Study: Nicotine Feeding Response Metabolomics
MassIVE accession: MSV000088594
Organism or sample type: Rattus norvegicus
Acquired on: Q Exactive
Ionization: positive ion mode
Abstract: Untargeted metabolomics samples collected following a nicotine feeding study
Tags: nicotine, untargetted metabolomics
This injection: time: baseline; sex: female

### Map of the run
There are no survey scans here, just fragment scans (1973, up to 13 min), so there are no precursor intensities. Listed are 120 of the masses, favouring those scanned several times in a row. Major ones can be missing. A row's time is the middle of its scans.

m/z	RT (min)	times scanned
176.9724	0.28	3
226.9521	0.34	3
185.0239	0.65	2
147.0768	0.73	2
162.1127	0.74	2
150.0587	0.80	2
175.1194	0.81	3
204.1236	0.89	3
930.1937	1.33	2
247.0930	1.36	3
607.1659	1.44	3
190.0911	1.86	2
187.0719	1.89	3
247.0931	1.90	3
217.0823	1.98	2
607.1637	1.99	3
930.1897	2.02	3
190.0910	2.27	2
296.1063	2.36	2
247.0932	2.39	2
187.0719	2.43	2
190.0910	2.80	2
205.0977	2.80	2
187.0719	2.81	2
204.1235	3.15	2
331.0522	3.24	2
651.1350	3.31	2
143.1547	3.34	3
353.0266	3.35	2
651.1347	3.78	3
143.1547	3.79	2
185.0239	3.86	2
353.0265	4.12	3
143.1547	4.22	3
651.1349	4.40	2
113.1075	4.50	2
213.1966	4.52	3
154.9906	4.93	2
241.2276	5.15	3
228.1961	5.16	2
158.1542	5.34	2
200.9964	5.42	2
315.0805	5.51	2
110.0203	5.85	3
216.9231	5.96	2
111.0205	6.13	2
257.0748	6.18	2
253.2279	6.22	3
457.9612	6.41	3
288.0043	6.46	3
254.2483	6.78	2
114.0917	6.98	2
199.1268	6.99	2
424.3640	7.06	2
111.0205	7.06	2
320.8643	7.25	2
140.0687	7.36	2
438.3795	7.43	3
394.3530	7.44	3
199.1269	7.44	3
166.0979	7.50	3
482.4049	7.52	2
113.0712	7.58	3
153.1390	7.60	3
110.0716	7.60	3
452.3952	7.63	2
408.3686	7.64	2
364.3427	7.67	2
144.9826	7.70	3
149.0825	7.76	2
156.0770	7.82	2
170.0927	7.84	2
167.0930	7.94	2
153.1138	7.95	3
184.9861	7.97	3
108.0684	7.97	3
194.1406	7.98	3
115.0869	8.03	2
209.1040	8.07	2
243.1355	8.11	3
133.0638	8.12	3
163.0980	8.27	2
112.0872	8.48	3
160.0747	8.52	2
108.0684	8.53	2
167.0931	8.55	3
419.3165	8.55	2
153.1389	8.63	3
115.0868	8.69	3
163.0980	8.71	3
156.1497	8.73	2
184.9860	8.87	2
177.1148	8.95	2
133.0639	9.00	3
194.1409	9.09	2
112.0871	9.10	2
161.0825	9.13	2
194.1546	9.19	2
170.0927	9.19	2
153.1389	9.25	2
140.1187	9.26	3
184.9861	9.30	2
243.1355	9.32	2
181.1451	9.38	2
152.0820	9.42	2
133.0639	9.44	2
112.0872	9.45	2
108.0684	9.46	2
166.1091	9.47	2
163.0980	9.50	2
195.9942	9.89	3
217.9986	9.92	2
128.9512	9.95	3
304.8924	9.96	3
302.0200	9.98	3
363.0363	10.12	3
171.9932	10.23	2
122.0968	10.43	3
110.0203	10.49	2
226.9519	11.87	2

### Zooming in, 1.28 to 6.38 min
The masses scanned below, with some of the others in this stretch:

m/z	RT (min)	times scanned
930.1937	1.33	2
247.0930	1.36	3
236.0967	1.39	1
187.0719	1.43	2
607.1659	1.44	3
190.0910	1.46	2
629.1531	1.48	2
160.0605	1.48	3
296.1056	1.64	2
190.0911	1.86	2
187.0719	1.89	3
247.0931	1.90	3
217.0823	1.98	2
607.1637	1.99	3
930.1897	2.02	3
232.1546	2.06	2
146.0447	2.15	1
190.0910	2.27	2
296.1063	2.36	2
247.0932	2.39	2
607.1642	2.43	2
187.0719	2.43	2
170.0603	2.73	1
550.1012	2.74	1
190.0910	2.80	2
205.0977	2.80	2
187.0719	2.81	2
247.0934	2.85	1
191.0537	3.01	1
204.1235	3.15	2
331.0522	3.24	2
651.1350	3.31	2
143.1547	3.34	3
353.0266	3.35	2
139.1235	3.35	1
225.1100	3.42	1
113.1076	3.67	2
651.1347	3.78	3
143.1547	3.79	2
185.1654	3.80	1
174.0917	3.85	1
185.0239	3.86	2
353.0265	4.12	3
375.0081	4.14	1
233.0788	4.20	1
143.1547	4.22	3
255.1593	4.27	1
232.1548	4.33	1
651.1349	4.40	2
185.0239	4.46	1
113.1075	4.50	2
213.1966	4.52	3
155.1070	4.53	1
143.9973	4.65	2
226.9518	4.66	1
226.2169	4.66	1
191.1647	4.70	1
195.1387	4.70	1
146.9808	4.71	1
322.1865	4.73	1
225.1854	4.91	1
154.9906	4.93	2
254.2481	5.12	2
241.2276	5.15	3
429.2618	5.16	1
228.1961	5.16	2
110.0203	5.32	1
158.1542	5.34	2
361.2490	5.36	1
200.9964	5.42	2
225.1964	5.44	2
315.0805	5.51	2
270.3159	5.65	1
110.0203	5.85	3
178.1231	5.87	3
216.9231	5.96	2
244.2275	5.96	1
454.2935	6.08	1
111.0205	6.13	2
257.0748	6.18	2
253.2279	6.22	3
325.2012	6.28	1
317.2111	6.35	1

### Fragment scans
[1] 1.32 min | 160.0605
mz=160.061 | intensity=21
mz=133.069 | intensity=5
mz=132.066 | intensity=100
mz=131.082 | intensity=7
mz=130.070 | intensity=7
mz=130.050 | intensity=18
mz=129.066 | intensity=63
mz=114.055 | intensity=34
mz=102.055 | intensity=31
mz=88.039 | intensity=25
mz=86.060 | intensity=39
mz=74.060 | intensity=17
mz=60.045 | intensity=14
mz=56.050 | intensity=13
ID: The ion is C6H10NO4+.
Structure candidates, most likely first: 26% N-(2-hydroxyethyl)iminodiacetic acid, O=C(O)CN(CCO)CC(=O)O as [M+H-H2O]+; 5% 2-(2-oxomorpholin-4-yl)acetic acid, O=C(O)CN1CCOC(=O)C1 as [M+H]+; 69% other
Peaks: 56.050 C3H6N+; 60.045 C2H6NO+; 74.060 C3H8NO+ loss of C3H2O3; 86.060 C4H8NO+ loss of C2H2O3; 88.039 C3H6NO2+ loss of C3H4O2; 102.055 C4H8NO2+ loss of C2H2O2; 114.055 C5H8NO2+ loss of CH2O2; 130.050 C5H8NO3+ loss of CH2O; 132.066 C5H10NO3+ loss of CO; 160.061 C6H10NO4+ (precursor)

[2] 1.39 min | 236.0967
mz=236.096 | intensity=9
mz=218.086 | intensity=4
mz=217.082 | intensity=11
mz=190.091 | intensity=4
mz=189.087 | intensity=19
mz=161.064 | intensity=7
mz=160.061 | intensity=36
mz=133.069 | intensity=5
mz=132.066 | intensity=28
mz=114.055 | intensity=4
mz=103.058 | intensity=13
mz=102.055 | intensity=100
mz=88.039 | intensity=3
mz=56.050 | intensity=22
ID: [M+H]+ of C8H14N2O6; best candidate, uncertain: Ethylenediaminetriacetic acid, O=C(O)CNCCN(CC(=O)O)CC(=O)O. Class: Carboxylic acids and derivatives. What was isolated is the M+1 isotope of that ion.

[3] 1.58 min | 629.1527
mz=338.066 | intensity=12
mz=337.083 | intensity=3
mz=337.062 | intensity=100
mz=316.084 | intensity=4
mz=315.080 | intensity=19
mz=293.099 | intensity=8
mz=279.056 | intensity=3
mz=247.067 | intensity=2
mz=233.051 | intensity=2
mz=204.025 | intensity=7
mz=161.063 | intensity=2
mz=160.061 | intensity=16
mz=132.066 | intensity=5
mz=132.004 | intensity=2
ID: By mass alone: 160.061 C6H10NO4+, 132.066 C5H10NO3+. No formula scored well. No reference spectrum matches.

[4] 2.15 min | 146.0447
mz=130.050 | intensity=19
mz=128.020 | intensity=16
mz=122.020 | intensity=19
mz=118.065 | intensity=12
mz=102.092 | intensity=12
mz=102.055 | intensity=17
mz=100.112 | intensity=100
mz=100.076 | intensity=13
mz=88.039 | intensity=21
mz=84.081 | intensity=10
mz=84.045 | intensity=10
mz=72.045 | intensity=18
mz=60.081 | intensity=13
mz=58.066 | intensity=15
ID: Mass differences fit CO2 to 102.055, C2H2O3 to 72.045. By mass alone: 130.050 C5H8NO3+, 102.055 C4H8NO2+, 88.039 C3H6NO2+, 84.045 C4H6NO+, 72.045 C3H6NO+, 58.066 C3H8N+. No formula scored well. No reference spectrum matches.

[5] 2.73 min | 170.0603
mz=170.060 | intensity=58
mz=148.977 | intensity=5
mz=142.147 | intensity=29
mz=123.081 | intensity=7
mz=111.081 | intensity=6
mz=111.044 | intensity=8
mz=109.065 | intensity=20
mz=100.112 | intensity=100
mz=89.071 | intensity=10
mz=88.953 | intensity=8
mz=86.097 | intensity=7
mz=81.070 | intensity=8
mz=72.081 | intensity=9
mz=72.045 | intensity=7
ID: The ion is C11H8NO+. Another ion of the same compound would help confirm this. Some main peaks are unassigned, so the spectrum may be mixed.

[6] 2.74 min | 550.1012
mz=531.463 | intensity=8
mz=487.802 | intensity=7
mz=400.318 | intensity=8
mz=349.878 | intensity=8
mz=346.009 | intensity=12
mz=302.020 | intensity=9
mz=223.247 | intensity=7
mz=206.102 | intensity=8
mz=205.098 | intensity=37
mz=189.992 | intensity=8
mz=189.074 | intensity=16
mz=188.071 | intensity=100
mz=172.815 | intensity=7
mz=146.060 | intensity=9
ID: Formula candidates: C16H28N3O14S2+ 0.32. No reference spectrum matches.

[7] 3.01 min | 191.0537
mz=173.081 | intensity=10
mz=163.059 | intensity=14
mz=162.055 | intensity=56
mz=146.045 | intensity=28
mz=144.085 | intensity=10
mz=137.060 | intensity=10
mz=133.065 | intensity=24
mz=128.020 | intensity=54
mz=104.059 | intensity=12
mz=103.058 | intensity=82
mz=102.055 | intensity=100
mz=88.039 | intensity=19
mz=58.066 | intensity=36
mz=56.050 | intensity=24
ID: Ion formula probably C10H8NO3+. What was isolated is the M+1 isotope of that ion.

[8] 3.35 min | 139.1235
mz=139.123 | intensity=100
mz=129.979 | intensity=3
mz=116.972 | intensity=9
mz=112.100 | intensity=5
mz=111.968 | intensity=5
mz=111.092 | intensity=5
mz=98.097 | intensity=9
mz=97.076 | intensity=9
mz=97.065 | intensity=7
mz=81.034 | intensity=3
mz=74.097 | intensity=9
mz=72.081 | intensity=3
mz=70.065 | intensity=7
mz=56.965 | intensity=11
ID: Ion formula probably C8H15N2+. This spectrum alone may not be enough to confirm it.

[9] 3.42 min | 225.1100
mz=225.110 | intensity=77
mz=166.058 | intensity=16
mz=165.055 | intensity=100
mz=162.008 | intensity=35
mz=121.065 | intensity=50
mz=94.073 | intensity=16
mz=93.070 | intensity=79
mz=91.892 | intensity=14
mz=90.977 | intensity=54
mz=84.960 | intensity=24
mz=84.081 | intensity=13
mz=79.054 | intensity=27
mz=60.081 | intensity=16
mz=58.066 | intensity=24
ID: By mass alone: 84.081 C5H10N+, 60.081 C3H10N+, 58.066 C3H8N+. No formula scored well. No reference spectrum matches.

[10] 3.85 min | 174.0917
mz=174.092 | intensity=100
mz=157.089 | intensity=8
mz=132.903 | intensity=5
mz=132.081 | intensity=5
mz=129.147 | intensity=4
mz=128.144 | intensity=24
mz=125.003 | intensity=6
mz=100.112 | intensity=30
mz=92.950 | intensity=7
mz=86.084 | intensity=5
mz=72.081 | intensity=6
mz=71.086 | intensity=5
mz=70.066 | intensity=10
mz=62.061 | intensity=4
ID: Ion formula probably C11H12NO+. This scan alone may not settle the call.

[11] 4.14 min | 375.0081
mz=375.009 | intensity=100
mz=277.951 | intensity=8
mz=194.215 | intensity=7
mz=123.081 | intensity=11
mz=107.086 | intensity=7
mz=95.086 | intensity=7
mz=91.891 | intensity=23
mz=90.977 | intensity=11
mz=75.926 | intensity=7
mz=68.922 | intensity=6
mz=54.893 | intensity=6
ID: Reads as inorganic or metal-containing ion.

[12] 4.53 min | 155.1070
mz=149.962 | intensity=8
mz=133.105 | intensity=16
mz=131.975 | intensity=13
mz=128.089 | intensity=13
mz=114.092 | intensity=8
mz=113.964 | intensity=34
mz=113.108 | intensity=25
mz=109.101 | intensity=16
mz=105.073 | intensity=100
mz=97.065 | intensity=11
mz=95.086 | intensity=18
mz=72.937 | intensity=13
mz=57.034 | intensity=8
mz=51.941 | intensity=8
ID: Ion C9H15O2+, likely [M+H]+ of C9H14O2; structure open. Some main peaks are unassigned, so the spectrum may be mixed.

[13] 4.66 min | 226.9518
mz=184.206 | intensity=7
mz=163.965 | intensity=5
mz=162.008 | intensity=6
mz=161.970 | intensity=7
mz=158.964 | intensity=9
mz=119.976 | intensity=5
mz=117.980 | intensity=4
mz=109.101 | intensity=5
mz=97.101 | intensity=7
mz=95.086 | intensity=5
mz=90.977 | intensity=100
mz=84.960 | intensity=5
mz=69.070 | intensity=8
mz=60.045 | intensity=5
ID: Reads as salt cluster ion. This scan alone may not settle the call.

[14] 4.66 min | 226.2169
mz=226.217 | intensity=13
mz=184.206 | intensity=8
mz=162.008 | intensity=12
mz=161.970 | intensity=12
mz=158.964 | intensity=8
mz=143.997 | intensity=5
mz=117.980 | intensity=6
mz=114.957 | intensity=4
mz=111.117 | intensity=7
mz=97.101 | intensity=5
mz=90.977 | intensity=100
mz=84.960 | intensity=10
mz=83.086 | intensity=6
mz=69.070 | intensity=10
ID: The ion is C14H28NO+. This scan alone may not settle the call. Some main peaks are unassigned, so the spectrum may be mixed.

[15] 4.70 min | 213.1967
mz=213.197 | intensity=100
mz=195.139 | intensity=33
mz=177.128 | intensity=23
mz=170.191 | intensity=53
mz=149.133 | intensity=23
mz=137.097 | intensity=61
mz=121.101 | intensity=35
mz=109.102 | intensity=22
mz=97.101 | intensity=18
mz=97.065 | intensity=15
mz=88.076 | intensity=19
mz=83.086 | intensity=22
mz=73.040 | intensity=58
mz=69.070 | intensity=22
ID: Ion C12H25N2O+, likely [M+H]+ of C12H24N2O; structure open.
Peaks: 69.070 C5H9+; 73.040 C2H5N2O+; 83.086 C6H11+; 88.076 C4H10NO+; 97.065 C6H9O+; 97.101 C7H13+; 109.102 C8H13+; 121.101 C9H13+; 149.133 C11H17+; 170.191 C11H24N+ loss of HNCO; 213.197 C12H25N2O+ (precursor)

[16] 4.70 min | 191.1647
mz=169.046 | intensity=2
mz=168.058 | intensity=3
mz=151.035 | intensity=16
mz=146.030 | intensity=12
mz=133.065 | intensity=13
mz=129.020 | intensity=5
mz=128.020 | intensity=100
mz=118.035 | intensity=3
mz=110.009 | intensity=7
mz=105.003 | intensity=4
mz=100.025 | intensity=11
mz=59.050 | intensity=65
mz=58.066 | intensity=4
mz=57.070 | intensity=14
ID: Ion C10H23O3+, likely [M+H]+ of C10H22O3; structure open. Some main peaks are unassigned, so the spectrum may be mixed.

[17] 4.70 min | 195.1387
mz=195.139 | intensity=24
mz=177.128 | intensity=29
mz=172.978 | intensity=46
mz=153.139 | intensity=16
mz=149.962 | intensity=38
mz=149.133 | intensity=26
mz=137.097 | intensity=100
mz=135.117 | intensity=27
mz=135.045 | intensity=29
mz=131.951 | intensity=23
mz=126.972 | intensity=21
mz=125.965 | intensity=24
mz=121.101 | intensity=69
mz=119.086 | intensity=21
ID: Ion C12H19O2+, likely [M+H]+ of C12H18O2; structure open.
Peaks: 119.086 C9H11+ loss of C3H8O2; 121.101 C9H13+ loss of C3H6O2; 135.117 C10H15+ loss of C2H4O2; 137.097 C9H13O+ loss of C3H6O; 149.133 C11H17+ loss of CH2O2; 177.128 C12H17O+ loss of H2O; 195.139 C12H19O2+ (precursor)

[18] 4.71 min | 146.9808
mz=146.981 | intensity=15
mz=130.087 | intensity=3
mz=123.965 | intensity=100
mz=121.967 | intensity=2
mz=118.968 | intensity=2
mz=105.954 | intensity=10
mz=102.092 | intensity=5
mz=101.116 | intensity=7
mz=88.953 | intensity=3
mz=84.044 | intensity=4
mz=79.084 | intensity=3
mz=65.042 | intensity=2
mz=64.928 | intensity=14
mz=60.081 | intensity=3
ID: Reads as inorganic or metal-containing ion.

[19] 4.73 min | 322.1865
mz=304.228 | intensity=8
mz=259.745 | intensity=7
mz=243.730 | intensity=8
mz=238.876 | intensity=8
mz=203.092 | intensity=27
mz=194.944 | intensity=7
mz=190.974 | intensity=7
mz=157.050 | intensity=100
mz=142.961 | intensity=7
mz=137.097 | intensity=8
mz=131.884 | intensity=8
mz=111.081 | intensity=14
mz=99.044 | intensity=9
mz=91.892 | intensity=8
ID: Ion C14H28NO7+, likely [M+NH4]+ of C14H24O7; structure open. This scan alone may not settle the call.
Peaks: 99.044 C5H7O2+; 111.081 C7H11O+; 137.097 C9H13O+; 157.050 C7H9O4+; 203.092 C9H15O5+

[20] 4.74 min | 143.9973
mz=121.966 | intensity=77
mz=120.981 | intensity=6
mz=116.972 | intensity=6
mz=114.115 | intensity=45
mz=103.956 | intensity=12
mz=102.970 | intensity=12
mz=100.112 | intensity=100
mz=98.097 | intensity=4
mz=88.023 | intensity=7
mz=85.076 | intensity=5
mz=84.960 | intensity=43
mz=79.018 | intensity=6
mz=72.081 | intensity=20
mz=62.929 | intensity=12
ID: By mass alone: 79.018 C5H3O+. No formula scored well. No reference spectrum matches.

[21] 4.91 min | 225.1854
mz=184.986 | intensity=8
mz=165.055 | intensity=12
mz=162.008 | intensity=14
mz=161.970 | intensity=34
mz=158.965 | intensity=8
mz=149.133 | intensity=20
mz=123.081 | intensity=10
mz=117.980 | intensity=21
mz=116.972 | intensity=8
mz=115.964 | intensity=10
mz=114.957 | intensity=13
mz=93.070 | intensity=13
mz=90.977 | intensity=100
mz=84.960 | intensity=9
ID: The ion is C14H25O2+. This scan alone may not settle the call. Some main peaks are unassigned, so the spectrum may be mixed.

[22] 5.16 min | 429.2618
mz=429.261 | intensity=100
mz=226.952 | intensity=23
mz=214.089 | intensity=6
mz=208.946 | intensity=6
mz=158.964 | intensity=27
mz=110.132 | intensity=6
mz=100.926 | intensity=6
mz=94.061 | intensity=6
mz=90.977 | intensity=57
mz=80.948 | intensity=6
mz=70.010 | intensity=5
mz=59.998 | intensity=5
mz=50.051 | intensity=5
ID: Ion formula probably C24H38NaO5+. Another ion of the same compound would help confirm this. Some main peaks are unassigned, so the spectrum may be mixed.

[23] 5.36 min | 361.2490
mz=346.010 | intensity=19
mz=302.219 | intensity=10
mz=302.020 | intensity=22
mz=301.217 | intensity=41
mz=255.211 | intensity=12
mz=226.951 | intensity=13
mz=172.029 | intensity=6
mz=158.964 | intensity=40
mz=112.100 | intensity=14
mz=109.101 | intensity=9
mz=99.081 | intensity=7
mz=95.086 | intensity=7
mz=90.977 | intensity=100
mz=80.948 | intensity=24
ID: By mass alone: 109.101 C8H13+, 99.081 C6H11O+, 95.086 C7H11+. No formula scored well. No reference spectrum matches.

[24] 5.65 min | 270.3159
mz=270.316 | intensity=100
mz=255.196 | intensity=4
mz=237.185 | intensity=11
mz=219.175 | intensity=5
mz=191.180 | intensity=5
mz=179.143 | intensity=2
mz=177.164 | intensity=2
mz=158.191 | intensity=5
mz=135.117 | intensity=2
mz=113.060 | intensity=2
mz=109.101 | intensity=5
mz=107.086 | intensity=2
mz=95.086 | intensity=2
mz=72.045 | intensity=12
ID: Ion formula probably C18H40N+. This scan alone may not settle the call.

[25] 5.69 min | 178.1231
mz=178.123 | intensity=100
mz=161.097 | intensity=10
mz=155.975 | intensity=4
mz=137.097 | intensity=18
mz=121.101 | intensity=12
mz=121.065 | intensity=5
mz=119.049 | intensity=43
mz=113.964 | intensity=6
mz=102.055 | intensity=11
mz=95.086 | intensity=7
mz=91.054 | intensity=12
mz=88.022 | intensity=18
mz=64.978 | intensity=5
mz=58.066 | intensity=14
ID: The ion is C11H16NO+.
Peaks: 58.066 C3H8N+; 91.054 C7H7+ loss of C4H9NO; 95.086 C7H11+ loss of C4H5NO; 119.049 C8H7O+ loss of C3H9N; 121.065 C8H9O+ loss of C3H7N; 121.101 C9H13+ loss of C2H3NO; 137.097 C9H13O+ loss of C2H3N; 161.097 C11H13O+ loss of NH3; 178.123 C11H16NO+ (precursor)

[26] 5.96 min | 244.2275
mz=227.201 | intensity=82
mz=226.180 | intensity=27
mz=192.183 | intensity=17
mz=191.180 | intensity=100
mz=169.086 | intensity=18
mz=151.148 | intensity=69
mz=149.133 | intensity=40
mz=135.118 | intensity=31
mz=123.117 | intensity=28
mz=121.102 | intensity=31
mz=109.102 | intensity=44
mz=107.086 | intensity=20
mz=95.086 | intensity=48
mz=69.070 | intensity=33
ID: The ion is C14H30NO2+.
Peaks: 69.070 C5H9+; 95.086 C7H11+; 107.086 C8H11+; 109.102 C8H13+; 121.102 C9H13+; 123.117 C9H15+; 149.133 C11H17+; 151.148 C11H19+; 191.180 C14H23+ loss of 2 H2O + NH3; 227.201 C14H27O2+ loss of NH3

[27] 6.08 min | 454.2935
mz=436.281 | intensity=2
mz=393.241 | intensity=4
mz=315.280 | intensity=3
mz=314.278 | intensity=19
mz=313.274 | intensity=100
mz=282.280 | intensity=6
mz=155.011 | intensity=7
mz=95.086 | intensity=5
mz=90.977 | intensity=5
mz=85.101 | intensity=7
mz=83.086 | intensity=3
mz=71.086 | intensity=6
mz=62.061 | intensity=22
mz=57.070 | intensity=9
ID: Lipid: LPE 16:0 (C21H44NO7P, [M+H]+). The spectrum gives chain length, not branching or attachment site.
Peaks: 57.070 C4H9+; 62.061 C2H8NO+; 71.086 C5H11+; 85.101 C6H13+; 95.086 C7H11+; 155.011 C3H8O5P+; 282.280 C18H36NO+; 313.274 C19H37O3+

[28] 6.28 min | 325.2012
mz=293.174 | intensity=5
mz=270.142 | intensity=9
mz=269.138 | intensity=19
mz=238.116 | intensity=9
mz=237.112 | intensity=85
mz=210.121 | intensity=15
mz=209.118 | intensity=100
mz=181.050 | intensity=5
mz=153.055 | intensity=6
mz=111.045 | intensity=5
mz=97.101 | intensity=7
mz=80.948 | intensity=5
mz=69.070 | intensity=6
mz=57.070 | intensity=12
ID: Ion C18H29O5+, likely [M+H]+ of C18H28O5; structure open.
Peaks: 57.070 C4H9+; 69.070 C5H9+; 97.101 C7H13+; 111.045 C6H7O2+; 153.055 C8H9O3+; 181.050 C9H9O4+; 209.118 C12H17O3+; 237.112 C13H17O4+ loss of C5H12O; 269.138 C14H21O5+ loss of C4H8; 293.174 C17H25O4+ loss of CH4O

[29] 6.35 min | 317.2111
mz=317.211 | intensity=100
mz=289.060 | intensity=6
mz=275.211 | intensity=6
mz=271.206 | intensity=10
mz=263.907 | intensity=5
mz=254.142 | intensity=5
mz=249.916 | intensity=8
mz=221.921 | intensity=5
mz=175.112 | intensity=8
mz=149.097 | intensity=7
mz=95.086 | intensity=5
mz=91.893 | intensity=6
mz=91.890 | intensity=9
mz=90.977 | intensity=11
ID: Ion formula probably C20H29O3+.

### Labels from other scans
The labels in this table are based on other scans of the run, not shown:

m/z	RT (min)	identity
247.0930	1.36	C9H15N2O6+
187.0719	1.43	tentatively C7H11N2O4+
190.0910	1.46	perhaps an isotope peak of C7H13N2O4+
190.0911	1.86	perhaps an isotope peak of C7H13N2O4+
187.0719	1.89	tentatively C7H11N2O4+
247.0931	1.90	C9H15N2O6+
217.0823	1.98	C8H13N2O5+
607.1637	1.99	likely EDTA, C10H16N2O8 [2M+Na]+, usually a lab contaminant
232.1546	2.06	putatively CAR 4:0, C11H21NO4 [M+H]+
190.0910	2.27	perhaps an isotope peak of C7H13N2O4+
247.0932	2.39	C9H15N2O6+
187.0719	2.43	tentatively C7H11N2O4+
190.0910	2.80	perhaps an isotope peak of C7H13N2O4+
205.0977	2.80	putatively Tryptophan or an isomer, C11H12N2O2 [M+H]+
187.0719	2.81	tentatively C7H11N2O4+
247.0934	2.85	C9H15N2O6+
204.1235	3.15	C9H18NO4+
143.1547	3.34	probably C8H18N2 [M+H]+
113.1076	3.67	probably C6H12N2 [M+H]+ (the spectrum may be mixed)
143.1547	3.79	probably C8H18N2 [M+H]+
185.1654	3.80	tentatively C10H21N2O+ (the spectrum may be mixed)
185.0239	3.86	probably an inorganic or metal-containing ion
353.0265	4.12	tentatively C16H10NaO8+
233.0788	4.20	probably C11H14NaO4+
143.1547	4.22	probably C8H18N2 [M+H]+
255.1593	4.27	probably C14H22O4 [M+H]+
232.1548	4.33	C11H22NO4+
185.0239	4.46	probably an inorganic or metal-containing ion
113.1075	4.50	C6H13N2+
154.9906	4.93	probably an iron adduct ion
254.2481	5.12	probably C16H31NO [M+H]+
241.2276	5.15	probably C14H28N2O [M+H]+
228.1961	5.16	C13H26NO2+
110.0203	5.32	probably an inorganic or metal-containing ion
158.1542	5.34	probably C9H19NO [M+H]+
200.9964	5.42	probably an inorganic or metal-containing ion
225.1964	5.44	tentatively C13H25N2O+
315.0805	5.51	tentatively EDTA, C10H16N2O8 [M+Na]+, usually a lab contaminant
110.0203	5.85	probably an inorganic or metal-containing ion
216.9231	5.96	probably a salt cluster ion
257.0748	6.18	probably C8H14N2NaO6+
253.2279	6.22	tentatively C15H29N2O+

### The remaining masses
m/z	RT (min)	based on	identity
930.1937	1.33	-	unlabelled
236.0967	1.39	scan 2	perhaps an isotope peak of C8H15N2O6+
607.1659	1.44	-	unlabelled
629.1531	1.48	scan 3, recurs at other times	unlabelled (perhaps background, or a peak's tail)
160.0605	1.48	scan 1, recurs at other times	C6H10NO4+ (perhaps background, or a peak's tail)
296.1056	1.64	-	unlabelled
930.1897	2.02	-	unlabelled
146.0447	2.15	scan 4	unlabelled
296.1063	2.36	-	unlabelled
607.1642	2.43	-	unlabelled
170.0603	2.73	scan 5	probably C11H8NO+ (the spectrum may be mixed)
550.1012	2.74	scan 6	unlabelled
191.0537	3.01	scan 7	perhaps an isotope peak of C10H8NO3+
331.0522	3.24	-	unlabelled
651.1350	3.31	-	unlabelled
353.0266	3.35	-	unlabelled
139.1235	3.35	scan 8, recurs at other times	tentatively C8H15N2+ (perhaps background, or a peak's tail)
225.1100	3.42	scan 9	unlabelled
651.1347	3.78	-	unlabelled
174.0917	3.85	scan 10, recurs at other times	tentatively C11H12NO+ (perhaps background, or a peak's tail)
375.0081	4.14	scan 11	probably an inorganic or metal-containing ion
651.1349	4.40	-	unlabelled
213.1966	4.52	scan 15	probably C12H24N2O [M+H]+
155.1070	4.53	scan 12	probably C9H14O2 [M+H]+ (the spectrum may be mixed)
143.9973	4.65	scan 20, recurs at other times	unlabelled (perhaps background, or a peak's tail)
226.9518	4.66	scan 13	probably a salt cluster ion
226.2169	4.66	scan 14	probably C14H28NO+ (the spectrum may be mixed)
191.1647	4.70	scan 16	probably C10H22O3 [M+H]+ (the spectrum may be mixed)
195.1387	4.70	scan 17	probably C12H18O2 [M+H]+
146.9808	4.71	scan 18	probably an inorganic or metal-containing ion
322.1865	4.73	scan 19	probably C14H24O7 [M+NH4]+
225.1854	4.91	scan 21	probably C14H25O2+ (the spectrum may be mixed)
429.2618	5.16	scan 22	tentatively C24H38NaO5+ (the spectrum may be mixed)
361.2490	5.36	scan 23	unlabelled
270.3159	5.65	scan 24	tentatively C18H40N+
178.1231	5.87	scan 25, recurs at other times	C11H16NO+ (perhaps background, or a peak's tail)
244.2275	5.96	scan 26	C14H30NO2+
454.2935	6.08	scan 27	LPE 16:0, C21H44NO7P [M+H]+
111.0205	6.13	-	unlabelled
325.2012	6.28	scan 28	probably C18H28O5 [M+H]+
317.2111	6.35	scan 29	tentatively C20H29O3+